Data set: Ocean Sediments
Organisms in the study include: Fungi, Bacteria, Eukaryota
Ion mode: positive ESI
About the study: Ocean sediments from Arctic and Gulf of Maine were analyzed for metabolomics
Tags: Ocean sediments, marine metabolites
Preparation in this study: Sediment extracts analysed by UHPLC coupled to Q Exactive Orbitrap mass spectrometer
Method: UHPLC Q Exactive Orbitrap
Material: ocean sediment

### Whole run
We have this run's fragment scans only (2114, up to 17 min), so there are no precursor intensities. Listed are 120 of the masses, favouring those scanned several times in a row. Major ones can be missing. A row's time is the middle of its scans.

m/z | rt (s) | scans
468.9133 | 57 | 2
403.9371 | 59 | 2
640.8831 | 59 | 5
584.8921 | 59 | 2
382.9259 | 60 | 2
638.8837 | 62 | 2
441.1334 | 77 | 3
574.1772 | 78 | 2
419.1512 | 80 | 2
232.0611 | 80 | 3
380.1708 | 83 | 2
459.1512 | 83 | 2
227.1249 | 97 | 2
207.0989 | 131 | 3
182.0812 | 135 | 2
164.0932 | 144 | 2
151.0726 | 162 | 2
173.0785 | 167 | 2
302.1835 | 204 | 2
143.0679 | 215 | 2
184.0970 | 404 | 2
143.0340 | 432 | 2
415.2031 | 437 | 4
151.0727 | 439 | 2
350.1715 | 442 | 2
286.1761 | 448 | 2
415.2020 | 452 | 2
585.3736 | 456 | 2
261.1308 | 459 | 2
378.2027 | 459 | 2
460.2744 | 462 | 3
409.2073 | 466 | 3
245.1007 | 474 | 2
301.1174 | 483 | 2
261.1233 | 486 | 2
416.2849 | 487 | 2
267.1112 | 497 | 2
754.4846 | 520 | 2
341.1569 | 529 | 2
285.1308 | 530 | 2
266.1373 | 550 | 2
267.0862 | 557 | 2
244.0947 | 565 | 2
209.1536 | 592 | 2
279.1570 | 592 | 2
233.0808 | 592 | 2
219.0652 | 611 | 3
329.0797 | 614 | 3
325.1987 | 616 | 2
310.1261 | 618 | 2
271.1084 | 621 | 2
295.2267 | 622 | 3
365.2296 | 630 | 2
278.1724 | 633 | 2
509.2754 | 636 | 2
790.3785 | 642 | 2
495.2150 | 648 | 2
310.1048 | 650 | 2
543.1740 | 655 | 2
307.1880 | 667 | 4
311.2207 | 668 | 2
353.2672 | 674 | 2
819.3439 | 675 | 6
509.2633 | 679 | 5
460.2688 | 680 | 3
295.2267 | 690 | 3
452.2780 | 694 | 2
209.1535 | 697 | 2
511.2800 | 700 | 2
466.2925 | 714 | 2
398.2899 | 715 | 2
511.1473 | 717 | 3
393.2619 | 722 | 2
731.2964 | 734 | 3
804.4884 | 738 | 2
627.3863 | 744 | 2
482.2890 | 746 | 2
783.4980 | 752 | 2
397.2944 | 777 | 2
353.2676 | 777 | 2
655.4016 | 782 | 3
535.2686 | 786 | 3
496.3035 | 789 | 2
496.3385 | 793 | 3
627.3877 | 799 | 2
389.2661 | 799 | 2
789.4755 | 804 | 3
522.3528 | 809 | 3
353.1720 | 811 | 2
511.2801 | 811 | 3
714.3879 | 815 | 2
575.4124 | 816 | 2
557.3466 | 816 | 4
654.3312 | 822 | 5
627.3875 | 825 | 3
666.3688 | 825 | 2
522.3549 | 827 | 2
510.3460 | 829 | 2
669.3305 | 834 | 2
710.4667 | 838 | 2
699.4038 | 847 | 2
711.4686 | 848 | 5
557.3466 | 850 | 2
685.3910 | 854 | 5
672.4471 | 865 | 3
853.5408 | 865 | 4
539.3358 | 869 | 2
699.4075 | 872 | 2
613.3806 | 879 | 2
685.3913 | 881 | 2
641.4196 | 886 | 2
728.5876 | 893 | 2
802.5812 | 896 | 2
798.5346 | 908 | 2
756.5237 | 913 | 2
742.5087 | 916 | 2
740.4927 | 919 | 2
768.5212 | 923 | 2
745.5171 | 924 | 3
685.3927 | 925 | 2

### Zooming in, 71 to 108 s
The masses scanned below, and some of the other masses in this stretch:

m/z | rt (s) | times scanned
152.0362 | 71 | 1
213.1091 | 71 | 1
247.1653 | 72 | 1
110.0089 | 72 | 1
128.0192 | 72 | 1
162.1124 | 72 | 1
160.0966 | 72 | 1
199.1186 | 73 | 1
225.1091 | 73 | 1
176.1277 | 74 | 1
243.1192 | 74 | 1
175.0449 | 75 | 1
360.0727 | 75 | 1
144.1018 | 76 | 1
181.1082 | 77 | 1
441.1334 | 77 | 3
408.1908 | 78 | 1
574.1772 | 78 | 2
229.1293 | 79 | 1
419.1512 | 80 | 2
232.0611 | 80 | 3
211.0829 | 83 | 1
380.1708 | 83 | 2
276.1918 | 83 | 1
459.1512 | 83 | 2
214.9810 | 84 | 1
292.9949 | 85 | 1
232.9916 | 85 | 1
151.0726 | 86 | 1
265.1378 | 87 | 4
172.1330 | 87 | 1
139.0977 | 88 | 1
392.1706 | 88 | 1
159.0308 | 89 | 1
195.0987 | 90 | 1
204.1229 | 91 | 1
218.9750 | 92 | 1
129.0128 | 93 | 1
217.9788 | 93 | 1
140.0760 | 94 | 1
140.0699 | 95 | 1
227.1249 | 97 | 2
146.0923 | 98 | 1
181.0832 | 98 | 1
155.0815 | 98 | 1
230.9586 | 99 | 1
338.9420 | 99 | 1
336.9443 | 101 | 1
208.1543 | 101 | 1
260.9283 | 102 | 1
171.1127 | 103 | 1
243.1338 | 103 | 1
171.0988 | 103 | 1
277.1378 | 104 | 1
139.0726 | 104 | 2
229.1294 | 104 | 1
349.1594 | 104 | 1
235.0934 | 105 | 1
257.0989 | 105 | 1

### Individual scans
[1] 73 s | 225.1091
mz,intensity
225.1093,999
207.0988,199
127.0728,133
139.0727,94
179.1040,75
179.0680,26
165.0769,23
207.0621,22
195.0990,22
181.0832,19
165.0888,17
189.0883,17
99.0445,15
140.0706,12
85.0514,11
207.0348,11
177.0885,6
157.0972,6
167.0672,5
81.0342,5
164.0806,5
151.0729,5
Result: Losses from the precursor: H2O to 207.0988, CH2O to 195.0990, CH2O2 to 179.1040, C2H6O to 179.0680. Fragments with one fitting formula: 99.0445 C5H7O2+.

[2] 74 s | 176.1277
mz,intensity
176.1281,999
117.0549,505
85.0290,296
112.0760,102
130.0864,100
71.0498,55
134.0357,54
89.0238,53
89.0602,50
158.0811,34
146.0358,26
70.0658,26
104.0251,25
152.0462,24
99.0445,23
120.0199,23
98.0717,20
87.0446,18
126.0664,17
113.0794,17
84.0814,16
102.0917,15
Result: Best ion formula, uncertain: C8H18NO3+. This spectrum alone may not be enough to confirm it.
Fragment ions:
176.1281 C8H18NO3+ (precursor)
130.0864 C6H12NO2+
117.0549 C5H9O3+
112.0760 C6H10NO+
99.0445 C5H7O2+
89.0602 C4H9O2+
89.0238 C3H5O3+
85.0290 C4H5O2+
71.0498 C4H7O+
70.0658 C4H8N+

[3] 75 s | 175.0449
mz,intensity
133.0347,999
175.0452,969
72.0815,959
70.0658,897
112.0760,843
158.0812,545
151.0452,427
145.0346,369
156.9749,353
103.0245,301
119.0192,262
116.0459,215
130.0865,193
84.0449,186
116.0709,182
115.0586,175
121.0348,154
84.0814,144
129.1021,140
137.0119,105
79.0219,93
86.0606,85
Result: Losses from the precursor: CH2O to 145.0346, C2H2O to 133.0347.

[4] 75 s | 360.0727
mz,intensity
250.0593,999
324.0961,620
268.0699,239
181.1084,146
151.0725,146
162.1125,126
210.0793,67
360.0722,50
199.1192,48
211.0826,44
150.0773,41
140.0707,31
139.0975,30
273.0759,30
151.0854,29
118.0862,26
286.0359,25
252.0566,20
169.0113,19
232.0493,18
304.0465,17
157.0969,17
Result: Losses from the precursor: HCl to 324.0961.

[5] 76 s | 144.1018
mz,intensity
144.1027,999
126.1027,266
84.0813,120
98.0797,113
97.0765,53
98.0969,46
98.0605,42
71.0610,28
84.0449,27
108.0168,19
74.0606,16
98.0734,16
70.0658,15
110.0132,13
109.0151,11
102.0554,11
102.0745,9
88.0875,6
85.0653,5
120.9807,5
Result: The ion is C7H14NO2+.

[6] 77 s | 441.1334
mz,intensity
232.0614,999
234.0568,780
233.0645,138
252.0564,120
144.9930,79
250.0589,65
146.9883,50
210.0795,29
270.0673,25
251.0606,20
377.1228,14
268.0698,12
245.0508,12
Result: Best ion formula, uncertain: C14H30N2NaO8S2+. Likely class: Oxazinanes.
Fragment ions:
144.9930 C3H6NaO3S+

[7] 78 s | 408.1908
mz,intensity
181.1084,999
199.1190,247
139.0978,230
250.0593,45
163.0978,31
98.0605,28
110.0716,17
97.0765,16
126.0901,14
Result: Tentative formulas, best first: C15H30N5O6S+ 0.09. Fragments with one fitting formula: 139.0978 C6H11N4+.

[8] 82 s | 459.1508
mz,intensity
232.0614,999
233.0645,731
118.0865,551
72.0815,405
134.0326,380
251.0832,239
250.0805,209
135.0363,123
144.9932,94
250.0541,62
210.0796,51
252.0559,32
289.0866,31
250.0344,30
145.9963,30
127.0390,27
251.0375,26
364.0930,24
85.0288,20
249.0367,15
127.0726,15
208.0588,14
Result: Fragments with one fitting formula: 118.0865 C5H12NO2+, 72.0815 C4H10N+.

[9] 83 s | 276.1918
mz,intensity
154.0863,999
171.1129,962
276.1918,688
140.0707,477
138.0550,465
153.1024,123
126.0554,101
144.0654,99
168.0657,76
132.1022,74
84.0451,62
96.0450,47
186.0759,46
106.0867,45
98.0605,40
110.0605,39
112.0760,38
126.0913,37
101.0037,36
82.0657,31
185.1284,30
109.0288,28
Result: Tentative formulas, best first: C12H26N3O4+ 0.32. Fragments with one fitting formula: 171.1129 C8H15N2O2+, 154.0863 C8H12NO2+, 144.0654 C6H10NO3+, 140.0707 C7H10NO2+, 132.1022 C6H14NO2+, 84.0451 C4H6NO+.

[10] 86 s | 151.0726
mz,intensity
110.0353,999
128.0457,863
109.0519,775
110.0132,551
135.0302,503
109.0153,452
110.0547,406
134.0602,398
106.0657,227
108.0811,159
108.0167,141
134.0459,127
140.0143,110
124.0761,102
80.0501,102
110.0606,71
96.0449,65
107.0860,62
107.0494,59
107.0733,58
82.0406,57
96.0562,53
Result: Best ion formula, uncertain: C5H7N6+. Some main peaks are unassigned, so the spectrum may be mixed.

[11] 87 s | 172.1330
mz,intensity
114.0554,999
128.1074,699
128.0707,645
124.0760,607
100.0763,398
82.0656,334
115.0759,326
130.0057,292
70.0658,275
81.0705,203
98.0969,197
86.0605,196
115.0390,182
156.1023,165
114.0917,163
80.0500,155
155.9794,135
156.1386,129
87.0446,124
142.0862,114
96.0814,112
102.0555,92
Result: C9H18NO2+; most likely C9H17NO2 as [M+H]+. No structure assigned.
Fragment ions:
156.1023 C8H14NO2+
142.0862 C7H12NO2+
128.1074 C7H14NO+
128.0707 C6H10NO2+
124.0760 C7H10NO+
115.0759 C6H11O2+
114.0917 C6H12NO+
114.0554 C5H8NO2+
102.0555 C4H8NO2+
100.0763 C5H10NO+
98.0969 C6H12N+
96.0814 C6H10N+
87.0446 C4H7O2+
86.0605 C4H8NO+
82.0656 C5H8N+
81.0705 C6H9+
80.0500 C5H6N+
70.0658 C4H8N+

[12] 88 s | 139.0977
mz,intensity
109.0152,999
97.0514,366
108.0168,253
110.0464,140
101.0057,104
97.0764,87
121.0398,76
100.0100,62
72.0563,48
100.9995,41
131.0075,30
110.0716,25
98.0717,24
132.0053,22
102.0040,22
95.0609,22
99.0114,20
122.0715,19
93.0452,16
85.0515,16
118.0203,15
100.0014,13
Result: C6H11N4+; most likely C6H10N4 as [M+H]+. No structure assigned.

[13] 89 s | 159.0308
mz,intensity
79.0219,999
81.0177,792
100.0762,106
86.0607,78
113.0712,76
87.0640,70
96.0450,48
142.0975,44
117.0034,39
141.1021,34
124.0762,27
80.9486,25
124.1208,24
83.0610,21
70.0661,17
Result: No confident match or formula.

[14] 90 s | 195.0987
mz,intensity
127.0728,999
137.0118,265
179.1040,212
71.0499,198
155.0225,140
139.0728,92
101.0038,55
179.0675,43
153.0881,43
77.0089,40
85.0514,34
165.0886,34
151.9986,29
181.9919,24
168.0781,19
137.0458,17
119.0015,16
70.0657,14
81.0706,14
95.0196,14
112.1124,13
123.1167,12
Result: Best ion formula, uncertain: C7H11N6O+. Another ion of the same compound would help confirm this.
Fragment ions:
179.0675 C6H7N6O+

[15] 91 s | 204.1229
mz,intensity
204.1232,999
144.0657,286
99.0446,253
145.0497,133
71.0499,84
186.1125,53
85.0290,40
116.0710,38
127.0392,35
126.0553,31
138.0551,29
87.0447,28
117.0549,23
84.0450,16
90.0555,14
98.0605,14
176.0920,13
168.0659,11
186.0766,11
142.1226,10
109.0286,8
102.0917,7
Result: Losses from the precursor: H2O to 186.1125, C3H9N to 145.0497. Fragments with one fitting formula: 145.0497 C6H9O4+, 144.0657 C6H10NO3+, 117.0549 C5H9O3+, 116.0710 C5H10NO2+, 99.0446 C5H7O2+, 87.0447 C4H7O2+, 85.0290 C4H5O2+, 84.0450 C4H6NO+, 71.0499 C4H7O+.

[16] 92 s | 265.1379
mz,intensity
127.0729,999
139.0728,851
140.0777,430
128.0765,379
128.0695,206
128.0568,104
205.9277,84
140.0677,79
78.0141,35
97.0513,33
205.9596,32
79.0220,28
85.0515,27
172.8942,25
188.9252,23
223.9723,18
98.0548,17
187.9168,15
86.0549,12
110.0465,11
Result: Tentatively Nc1nc(N)nc(NCNc2nc(N)nc(N)n2)n1 (C7H12N12, [M+H]+).
Chance of each structure for C7H12N12 [M+H]+:
Nc1nc(N)nc(NCNc2nc(N)nc(N)n2)n1, p=64%
something else, p=36%

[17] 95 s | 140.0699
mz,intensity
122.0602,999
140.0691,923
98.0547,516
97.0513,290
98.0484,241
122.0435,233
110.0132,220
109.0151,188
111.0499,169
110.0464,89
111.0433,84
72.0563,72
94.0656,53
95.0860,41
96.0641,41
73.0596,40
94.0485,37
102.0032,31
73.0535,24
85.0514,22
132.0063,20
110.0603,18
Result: Losses from the precursor: H2O to 122.0602. Fragments with one fitting formula: 122.0602 C7H8NO+, 97.0513 C3H5N4+, 94.0656 C6H8N+.

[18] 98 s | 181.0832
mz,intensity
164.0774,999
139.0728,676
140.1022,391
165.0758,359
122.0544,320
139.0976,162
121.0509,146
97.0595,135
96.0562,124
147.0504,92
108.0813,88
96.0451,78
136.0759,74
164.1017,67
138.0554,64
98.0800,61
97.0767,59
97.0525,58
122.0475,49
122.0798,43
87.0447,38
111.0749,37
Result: Best ion formula, uncertain: C6H9N6O+. Another ion of the same compound would help confirm this. Some main peaks are unassigned, so the spectrum may be mixed.

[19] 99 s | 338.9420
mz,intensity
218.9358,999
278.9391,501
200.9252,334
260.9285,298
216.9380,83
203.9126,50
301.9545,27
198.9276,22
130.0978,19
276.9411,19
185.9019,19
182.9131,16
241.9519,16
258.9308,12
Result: Reads as inorganic or metal-containing ion.

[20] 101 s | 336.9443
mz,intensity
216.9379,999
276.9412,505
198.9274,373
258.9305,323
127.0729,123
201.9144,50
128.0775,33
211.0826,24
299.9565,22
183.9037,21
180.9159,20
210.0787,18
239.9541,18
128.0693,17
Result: Reads as inorganic or metal-containing ion.

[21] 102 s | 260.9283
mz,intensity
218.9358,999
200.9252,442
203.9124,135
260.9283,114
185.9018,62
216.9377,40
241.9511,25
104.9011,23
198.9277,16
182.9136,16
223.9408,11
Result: Reads as inorganic or metal-containing ion.

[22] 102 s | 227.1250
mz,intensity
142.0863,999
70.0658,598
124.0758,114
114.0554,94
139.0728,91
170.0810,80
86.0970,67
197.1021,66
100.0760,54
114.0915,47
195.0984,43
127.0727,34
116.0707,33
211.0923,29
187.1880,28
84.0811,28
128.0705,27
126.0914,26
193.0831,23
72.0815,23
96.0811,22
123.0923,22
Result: Unknown.

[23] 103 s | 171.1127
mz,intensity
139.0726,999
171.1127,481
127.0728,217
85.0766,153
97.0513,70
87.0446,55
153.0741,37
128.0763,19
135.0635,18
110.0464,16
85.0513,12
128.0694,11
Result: Best ion formula, uncertain: C8H15N2O2+. Some main peaks are unassigned, so the spectrum may be mixed.

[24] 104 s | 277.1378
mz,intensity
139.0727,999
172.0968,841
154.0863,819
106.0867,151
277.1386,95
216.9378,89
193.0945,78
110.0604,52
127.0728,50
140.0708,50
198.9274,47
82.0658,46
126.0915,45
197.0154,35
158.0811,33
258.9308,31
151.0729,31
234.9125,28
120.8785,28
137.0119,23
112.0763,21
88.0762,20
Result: Possibly a dimer of the ion at 139.0727. Fragments with one fitting formula: 154.0863 C8H12NO2+, 110.0604 C6H8NO+, 106.0867 C4H12NO2+.

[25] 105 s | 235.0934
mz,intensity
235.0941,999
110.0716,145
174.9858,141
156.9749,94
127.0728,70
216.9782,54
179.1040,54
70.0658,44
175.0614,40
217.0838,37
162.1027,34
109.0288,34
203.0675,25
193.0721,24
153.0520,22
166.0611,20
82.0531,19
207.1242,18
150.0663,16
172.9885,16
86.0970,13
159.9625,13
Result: Losses from the precursor: H2O to 217.0838, CH4O to 203.0675. Fragments with one fitting formula: 162.1027 C9H12N3+, 110.0716 C5H8N3+, 109.0288 C6H5O2+, 70.0658 C4H8N+. Commonly read as 110.0716 (histidine immonium), 70.0658 (proline immonium), though other structures fit.

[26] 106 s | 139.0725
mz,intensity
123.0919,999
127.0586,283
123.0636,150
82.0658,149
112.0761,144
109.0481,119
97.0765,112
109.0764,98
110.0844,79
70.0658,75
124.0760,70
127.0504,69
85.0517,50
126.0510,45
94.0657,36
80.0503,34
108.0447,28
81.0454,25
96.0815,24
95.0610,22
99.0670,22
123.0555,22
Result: Best ion formula, uncertain: C4H7N6+. May be an in-source fragment. Some main peaks are unassigned, so the spectrum may be mixed.

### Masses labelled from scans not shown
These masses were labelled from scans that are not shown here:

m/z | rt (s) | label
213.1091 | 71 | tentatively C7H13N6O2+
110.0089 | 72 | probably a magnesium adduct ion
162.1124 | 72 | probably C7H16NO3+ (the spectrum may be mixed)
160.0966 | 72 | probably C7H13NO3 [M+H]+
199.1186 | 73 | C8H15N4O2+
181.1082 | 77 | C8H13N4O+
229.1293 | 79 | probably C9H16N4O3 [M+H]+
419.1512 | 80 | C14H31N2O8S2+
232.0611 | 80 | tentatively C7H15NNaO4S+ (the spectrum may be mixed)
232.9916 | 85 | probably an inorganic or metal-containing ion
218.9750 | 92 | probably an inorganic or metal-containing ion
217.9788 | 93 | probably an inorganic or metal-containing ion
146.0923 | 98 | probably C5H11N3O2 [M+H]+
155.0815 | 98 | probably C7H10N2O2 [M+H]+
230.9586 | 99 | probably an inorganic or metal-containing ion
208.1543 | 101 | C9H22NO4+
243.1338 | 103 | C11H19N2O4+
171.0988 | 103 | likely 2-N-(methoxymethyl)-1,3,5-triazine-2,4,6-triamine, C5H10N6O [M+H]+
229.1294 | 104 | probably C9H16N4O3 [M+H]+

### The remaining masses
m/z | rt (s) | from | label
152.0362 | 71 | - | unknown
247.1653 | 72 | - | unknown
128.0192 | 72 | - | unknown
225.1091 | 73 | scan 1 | unknown
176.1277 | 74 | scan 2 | tentatively C8H18NO3+
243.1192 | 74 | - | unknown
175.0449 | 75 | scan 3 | unknown
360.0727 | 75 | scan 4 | unknown
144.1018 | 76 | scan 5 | probably C7H14NO2+
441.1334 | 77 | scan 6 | tentatively C14H30N2NaO8S2+
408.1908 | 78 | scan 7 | unknown
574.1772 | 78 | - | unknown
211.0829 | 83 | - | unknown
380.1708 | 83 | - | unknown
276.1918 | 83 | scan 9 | unknown
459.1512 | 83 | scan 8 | unknown
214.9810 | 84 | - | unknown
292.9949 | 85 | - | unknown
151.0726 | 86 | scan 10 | tentatively C5H7N6+ (the spectrum may be mixed)
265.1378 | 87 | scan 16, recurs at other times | tentatively Nc1nc(N)nc(NCNc2nc(N)nc(N)n2)n1, C7H12N12 [M+H]+, usually a lab contaminant (perhaps background, or a peak's tail)
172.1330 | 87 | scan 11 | probably C9H17NO2 [M+H]+
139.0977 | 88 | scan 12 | probably C6H10N4 [M+H]+
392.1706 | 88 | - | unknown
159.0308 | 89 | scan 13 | unknown
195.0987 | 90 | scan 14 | tentatively C7H11N6O+
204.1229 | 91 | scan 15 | unknown
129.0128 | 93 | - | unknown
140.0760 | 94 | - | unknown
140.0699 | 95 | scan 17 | unknown
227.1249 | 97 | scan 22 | unknown
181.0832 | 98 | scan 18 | tentatively C6H9N6O+ (the spectrum may be mixed)
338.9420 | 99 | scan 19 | probably an inorganic or metal-containing ion
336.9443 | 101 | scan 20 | probably an inorganic or metal-containing ion
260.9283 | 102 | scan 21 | probably an inorganic or metal-containing ion
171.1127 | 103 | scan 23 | tentatively C8H15N2O2+ (the spectrum may be mixed)
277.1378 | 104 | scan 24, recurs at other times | unknown (perhaps background, or a peak's tail)
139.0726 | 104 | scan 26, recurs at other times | tentatively C4H7N6+ (the spectrum may be mixed) (perhaps background, or a peak's tail)
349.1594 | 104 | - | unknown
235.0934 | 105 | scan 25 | unknown
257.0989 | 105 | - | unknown